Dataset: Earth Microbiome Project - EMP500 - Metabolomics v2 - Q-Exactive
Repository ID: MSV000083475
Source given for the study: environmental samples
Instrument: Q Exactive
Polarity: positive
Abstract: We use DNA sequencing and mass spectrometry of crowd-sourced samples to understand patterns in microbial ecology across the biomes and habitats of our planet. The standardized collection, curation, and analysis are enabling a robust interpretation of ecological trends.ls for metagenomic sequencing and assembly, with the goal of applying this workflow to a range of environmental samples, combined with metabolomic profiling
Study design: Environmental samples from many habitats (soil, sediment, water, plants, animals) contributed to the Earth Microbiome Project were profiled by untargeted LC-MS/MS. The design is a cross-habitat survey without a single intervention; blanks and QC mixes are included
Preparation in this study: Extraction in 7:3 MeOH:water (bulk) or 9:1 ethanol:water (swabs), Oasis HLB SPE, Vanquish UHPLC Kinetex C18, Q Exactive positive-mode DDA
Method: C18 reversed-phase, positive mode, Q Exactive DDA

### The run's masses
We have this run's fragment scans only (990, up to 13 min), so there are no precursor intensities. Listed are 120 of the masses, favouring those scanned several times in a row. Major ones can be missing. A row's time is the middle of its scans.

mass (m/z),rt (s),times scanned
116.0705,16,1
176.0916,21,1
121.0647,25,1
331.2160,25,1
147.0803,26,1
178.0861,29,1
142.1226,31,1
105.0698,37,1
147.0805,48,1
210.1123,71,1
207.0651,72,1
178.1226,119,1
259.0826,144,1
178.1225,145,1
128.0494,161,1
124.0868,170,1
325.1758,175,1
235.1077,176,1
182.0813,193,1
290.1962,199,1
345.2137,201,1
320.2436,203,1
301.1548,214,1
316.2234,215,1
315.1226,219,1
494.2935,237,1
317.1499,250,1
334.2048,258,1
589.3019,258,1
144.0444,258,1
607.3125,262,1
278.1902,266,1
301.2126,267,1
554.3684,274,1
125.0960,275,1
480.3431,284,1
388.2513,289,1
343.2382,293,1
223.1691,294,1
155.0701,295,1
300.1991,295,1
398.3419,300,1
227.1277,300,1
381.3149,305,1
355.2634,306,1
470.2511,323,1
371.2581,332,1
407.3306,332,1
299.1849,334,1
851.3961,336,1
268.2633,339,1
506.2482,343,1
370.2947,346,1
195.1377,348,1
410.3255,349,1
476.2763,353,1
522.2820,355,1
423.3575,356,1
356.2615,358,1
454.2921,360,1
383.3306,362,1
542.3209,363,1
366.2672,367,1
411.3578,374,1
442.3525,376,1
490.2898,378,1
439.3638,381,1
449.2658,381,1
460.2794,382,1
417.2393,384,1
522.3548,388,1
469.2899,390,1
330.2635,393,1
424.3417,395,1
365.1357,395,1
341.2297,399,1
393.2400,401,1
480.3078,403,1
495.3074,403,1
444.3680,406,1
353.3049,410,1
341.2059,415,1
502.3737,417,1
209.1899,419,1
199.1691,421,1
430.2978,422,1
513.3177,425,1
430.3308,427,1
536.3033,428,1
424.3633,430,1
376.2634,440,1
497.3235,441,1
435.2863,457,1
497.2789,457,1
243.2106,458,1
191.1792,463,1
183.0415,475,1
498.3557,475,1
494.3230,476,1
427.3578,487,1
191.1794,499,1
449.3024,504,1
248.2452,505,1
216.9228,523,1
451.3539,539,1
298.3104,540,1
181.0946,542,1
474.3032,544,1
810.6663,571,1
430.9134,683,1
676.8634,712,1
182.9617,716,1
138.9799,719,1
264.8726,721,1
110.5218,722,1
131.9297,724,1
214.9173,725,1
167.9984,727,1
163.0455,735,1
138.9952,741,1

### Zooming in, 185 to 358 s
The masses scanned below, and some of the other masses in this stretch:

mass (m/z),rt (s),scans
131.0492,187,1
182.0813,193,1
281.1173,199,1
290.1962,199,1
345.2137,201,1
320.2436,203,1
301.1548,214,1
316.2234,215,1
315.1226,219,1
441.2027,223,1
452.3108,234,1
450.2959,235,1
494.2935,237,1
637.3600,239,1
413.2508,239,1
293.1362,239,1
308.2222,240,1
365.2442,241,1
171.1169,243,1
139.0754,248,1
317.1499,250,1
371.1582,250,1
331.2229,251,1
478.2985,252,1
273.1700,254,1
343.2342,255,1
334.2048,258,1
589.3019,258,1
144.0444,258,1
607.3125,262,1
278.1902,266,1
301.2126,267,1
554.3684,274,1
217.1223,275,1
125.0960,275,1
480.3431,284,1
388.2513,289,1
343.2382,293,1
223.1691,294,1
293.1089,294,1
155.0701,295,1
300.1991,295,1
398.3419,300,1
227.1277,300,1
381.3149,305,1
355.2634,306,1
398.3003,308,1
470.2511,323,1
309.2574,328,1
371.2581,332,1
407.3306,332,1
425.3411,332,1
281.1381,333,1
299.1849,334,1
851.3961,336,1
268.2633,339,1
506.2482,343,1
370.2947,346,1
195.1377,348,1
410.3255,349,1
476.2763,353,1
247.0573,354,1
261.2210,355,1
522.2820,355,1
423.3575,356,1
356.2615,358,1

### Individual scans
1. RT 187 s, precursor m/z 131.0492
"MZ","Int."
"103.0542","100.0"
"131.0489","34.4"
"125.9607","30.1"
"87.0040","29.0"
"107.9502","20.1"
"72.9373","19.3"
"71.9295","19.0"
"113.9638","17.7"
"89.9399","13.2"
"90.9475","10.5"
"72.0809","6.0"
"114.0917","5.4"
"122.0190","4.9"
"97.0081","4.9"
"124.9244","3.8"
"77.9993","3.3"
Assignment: Neutral losses: CO to 103.0542. Likely Cinnamic acid, O=C(O)C=Cc1ccccc1 or a close isomer (C9H8O2, [M+H-H2O]+). Much of the strong signal is not assigned to this ion.

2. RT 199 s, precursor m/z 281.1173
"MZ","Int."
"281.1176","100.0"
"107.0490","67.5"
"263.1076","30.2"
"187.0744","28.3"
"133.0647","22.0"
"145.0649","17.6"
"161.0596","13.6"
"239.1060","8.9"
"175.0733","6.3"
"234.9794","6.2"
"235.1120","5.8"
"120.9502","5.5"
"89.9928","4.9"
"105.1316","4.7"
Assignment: Neutral losses: H2O to 263.1076, C2H2O to 239.1060. Composition C18H17O3+; not identified further. Confidence 1.00.
Possible structures (probability):
  24% Enterolactone, O=C1OCC(Cc2cccc(O)c2)C1Cc1cccc(O)c1 as [M+H-H2O]+
  9% O=CC(=Cc1ccc(O)cc1)CC=Cc1ccc(O)cc1 as [M+H]+
  67% something else

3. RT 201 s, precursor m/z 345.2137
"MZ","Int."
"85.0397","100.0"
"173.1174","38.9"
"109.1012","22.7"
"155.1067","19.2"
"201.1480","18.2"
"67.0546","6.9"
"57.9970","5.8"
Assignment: By mass alone: 173.1174 C9H17O3+, 155.1067 C9H15O2+, 109.1012 C8H13+, 85.0397 C3H5N2O+, 67.0546 C5H7+. No confident formula. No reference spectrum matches.

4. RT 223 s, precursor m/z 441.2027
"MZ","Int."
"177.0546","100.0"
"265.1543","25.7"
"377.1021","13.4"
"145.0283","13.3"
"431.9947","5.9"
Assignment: [M+H]+ of C24H28N2O6; a weak lead is Diferuloyl putrescine, COc1cc(C=CC(=O)NCCCCNC(=O)C=Cc2ccc(O)c(OC)c2)ccc1O or something close to it. Confidence 0.64.
Possible structures for C24H28N2O6 [M+H]+ (probability):
  46% Diferuloyl putrescine, COc1cc(C=CC(=O)NCCCCNC(=O)C=Cc2ccc(O)c(OC)c2)ccc1O
  9% COc1ccc(C=CC(=O)NCCCCNC(=O)C=Cc2ccc(OC)c(O)c2)cc1O
  45% something else

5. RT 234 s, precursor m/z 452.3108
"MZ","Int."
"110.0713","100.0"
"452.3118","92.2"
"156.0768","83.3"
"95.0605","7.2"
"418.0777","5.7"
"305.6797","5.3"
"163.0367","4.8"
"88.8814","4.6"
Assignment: C24H42N3O5+; most likely C24H41N3O5 as [M+H]+. No structure assigned. A better scan would help confirm this. Confidence 0.74.
Possible structures for C24H41N3O5 [M+H]+ (probability):
  9% O=C(O)CCCCCCCCCCCCCCCCC(=O)NC(Cc1cnc[nH]1)C(=O)O (in silico)
  5% O=C(CCCCCCCC1OC1CCCCCCCCO)NC(Cc1cnc[nH]1)C(=O)O (in silico)
  86% something else

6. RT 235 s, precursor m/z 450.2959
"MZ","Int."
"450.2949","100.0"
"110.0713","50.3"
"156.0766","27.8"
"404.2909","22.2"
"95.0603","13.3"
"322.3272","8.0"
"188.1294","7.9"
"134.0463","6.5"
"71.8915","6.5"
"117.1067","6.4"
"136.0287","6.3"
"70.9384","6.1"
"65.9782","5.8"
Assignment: Neutral losses: CH2O2 to 404.2909. C24H40N3O5+; most likely C24H39N3O5 as [M+H]+. No structure assigned. Confidence 0.73. Class: Carboxylic acids and derivatives. A better scan would help confirm this.

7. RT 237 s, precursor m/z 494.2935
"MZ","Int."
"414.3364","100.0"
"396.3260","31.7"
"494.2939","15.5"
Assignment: Neutral losses: SO3 to 414.3364. C27H44NO5S+; most likely C27H43NO5S as [M+H]+. No structure assigned. Confidence 0.76.
Possible structures for C27H43NO5S [M+H]+ (probability):
  10% CC1CCC2C(C)C3CCC4C(CC5C4CC(=O)C4CC(OS(=O)(=O)O)CCC45C)C3CN2C1 (in silico)
  3% CC1CCC2C(C)C3CCC4C(CC5C4CC(OS(=O)(=O)O)C4CC(=O)CCC45C)C3CN2C1 (in silico)
  87% something else

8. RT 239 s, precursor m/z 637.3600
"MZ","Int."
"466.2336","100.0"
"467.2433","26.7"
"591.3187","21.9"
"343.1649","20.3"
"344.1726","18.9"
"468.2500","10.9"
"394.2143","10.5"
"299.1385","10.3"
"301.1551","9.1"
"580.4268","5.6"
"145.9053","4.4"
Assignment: Neutral losses: C2H6O to 591.3187. Ion formula probably C35H49N4O7+. Confidence 0.69.

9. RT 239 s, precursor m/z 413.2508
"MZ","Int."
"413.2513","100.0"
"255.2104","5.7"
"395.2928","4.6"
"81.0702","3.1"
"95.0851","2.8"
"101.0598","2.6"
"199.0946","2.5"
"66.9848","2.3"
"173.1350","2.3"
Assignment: Ion formula probably C20H38NaO7+. This ion alone may not settle the call. Confidence 0.75.

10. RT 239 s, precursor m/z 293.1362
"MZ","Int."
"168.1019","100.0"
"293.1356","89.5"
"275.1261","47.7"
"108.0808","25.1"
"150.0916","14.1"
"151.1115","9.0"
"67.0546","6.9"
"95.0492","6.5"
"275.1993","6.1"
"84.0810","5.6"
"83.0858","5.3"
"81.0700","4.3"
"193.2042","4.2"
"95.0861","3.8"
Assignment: Neutral losses: H2O to 275.1261. Ion formula probably C14H22NaO5+. A better scan would help confirm this.

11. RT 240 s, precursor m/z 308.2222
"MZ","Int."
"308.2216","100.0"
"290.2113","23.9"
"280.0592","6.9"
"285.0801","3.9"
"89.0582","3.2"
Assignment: Neutral losses: H2O to 290.2113. C18H30NO3+; most likely C18H29NO3 as [M+H]+. No structure assigned. Confidence 0.77.
Possible structures for C18H29NO3 [M+H]+ (probability):
  23% O=C(O)CC1(CN2CC3(CCCCC3)CC2=O)CCCCC1
  77% something else

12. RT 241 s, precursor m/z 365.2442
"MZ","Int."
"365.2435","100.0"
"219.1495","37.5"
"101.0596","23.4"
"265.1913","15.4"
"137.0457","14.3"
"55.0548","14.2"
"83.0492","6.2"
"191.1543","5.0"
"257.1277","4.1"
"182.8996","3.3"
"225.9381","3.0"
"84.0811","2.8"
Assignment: Ion formula probably C20H33N2O4+. A better scan would help confirm this. Confidence 0.72.

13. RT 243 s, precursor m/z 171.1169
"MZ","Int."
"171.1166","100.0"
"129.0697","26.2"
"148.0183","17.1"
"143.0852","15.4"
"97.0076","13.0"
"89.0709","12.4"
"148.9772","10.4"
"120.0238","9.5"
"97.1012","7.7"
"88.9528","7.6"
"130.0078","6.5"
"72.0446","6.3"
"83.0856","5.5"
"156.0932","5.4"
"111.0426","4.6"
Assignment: Neutral losses: C2H4 to 143.0852, C3H6 to 129.0697. Composition C13H15+; not identified further. A better scan would help confirm this.

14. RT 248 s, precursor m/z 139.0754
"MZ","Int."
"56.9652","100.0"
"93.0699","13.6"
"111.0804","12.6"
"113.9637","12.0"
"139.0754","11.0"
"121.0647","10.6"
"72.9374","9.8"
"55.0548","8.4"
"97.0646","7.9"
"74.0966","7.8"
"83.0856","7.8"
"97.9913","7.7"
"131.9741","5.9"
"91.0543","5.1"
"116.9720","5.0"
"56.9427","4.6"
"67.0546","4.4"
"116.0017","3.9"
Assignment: Neutral losses: H2O to 121.0647, CO to 111.0804, CH2O2 to 93.0699. Composition C8H11O2+; not identified further. Much of the strong signal is not assigned to this ion.

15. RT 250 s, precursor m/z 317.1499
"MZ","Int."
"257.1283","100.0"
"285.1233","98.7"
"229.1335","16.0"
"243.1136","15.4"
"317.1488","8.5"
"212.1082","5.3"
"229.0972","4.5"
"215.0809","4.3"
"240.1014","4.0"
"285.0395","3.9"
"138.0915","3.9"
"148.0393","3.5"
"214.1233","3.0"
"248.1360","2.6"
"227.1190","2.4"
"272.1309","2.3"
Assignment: Neutral losses: CH4O to 285.1233, C2H4O2 to 257.1283. C17H21N2O4+; most likely C17H20N2O4 as [M+H]+. No structure assigned. Confidence 0.83.

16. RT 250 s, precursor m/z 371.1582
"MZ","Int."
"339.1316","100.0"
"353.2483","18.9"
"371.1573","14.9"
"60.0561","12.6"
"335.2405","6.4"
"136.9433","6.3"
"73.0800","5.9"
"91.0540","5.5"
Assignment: Neutral losses: CH4O to 339.1316. C18H24N2NaO5+; most likely C18H24N2O5 as [M+Na]+. No structure assigned. This ion alone may not settle the call. Confidence 0.76.

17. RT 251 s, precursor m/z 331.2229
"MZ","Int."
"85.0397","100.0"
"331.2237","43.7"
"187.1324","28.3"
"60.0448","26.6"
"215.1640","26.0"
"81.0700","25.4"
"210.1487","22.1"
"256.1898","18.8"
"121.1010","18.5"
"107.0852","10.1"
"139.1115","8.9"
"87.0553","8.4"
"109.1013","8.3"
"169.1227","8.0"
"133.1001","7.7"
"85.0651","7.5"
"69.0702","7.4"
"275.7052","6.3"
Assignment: Neutral losses: C2H5NO2 to 256.1898. By mass alone: 121.1010 C9H13+, 107.0852 C8H11+, 85.0397 C3H5N2O+, 81.0700 C6H9+, 60.0448 C2H6NO+. Ranked ion formulas (unconfirmed): C16H31N2O5+ 0.82. Top candidate: [M+H]+ of C16H30N2O5. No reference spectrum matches.

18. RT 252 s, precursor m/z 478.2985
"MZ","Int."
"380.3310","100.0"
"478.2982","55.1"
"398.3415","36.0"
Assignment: Neutral losses: SO3 to 398.3415. Ion formula probably C27H44NO4S+. Confidence 0.69.

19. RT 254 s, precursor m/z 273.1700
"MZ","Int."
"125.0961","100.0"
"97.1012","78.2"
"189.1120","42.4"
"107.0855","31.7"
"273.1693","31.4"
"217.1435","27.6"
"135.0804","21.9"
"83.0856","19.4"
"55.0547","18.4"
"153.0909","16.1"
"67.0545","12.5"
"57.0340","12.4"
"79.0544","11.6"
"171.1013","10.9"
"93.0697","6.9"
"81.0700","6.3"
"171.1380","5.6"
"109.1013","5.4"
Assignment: C14H25O5+; most likely C14H24O5 as [M+H]+. No structure assigned. Confidence 0.83.

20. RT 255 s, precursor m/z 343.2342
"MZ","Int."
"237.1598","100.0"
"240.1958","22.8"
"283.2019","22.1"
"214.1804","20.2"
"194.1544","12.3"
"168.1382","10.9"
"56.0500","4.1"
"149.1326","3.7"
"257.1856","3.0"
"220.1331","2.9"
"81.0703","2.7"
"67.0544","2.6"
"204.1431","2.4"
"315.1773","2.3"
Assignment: By mass alone: 168.1382 C10H18NO+. Ranked ion formulas (unconfirmed): C16H31N4O4+ 0.45. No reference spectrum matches.

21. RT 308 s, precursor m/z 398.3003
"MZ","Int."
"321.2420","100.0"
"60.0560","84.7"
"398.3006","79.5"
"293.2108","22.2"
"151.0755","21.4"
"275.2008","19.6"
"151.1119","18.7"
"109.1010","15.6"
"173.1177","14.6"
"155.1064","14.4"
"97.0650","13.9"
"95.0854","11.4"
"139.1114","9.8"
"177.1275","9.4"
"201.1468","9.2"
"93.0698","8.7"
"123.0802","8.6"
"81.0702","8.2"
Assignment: By mass alone: 173.1177 C9H17O3+, 155.1064 C9H15O2+, 151.1119 C10H15O+, 151.0755 C9H11O2+, 109.1010 C8H13+. Ranked ion formulas (unconfirmed): C21H40N3O4+ 0.09. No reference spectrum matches.

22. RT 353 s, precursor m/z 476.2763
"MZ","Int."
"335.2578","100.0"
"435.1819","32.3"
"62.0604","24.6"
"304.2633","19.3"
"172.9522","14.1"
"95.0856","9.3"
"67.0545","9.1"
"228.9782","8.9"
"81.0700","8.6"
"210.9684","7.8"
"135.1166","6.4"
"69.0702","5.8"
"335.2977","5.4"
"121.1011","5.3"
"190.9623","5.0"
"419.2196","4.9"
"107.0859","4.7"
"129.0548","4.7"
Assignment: lysophosphatidylethanolamine; LPE 18:3; C23H42NO7P; [M+H]+.

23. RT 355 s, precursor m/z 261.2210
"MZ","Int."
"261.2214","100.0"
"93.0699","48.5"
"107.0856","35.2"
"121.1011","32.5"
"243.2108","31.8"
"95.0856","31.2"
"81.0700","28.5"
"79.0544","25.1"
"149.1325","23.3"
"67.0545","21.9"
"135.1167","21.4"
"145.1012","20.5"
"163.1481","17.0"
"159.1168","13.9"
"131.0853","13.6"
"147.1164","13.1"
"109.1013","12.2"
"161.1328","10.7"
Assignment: Composition C18H29O+; not identified further. Confidence 1.00.

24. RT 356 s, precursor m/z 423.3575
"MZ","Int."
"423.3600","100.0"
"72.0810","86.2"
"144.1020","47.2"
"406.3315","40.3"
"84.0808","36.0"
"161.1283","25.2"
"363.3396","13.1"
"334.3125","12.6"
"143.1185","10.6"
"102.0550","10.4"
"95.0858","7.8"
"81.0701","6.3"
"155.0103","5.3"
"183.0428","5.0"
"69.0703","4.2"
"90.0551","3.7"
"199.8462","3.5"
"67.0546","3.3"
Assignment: C25H47N2O3+; most likely C25H46N2O3 as [M+H]+. No structure assigned. Confidence 0.91.

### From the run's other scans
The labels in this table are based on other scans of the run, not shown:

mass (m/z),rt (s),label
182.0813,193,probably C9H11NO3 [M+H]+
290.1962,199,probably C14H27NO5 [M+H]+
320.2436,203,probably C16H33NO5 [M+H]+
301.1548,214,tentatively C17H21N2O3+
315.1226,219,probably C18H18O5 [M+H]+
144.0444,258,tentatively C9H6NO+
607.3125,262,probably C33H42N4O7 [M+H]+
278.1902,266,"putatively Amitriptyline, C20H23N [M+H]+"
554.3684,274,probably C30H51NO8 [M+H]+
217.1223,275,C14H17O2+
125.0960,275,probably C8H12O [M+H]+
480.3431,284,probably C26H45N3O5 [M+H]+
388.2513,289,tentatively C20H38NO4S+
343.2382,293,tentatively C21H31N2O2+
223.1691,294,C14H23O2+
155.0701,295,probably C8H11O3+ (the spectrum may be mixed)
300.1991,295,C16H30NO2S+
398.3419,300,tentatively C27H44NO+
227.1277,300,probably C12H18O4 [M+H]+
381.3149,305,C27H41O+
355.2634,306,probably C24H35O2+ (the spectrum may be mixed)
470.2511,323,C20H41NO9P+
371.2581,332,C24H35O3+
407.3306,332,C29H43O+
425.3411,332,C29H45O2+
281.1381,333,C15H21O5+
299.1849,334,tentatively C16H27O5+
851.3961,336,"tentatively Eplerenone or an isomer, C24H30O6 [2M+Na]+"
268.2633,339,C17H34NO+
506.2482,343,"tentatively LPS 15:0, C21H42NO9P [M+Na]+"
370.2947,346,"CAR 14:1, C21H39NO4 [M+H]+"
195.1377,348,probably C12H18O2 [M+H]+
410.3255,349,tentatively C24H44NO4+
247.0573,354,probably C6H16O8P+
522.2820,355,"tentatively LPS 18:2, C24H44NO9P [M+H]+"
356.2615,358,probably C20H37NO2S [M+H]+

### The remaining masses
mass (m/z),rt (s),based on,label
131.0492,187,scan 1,"likely Cinnamic acid or an isomer, C9H8O2 [M+H-H2O]+ (the spectrum may be mixed)"
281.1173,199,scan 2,C18H17O3+
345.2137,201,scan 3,unassigned
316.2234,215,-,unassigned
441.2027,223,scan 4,"tentatively Diferuloyl putrescine or an isomer, C24H28N2O6 [M+H]+"
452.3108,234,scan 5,probably C24H41N3O5 [M+H]+
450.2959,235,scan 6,probably C24H39N3O5 [M+H]+
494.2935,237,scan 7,probably C27H43NO5S [M+H]+
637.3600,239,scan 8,tentatively C35H49N4O7+
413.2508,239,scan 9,tentatively C20H38NaO7+
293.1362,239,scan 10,tentatively C14H22NaO5+
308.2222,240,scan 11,probably C18H29NO3 [M+H]+
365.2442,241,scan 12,tentatively C20H33N2O4+
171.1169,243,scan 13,probably C13H15+
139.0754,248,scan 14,probably C8H11O2+ (the spectrum may be mixed)
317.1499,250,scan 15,probably C17H20N2O4 [M+H]+
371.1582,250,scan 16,probably C18H24N2O5 [M+Na]+
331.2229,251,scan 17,unassigned
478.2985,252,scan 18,tentatively C27H44NO4S+
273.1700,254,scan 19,probably C14H24O5 [M+H]+
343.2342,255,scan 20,unassigned
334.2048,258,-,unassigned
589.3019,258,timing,probably [M+H-H2O]+ of the molecule that gives 607.3125 (C33H42N4O7)
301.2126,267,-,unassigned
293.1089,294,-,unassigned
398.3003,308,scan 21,unassigned
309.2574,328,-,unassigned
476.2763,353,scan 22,"LPE 18:3, C23H42NO7P [M+H]+"
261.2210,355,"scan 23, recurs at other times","C18H29O+ (perhaps background, or a peak's tail)"
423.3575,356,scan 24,probably C25H46N2O3 [M+H]+

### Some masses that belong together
- At 262 s, 2 masses probably come from one molecule, C33H42N4O7: 607.3125 [M+H]+ and 589.3019 [M+H-H2O]+.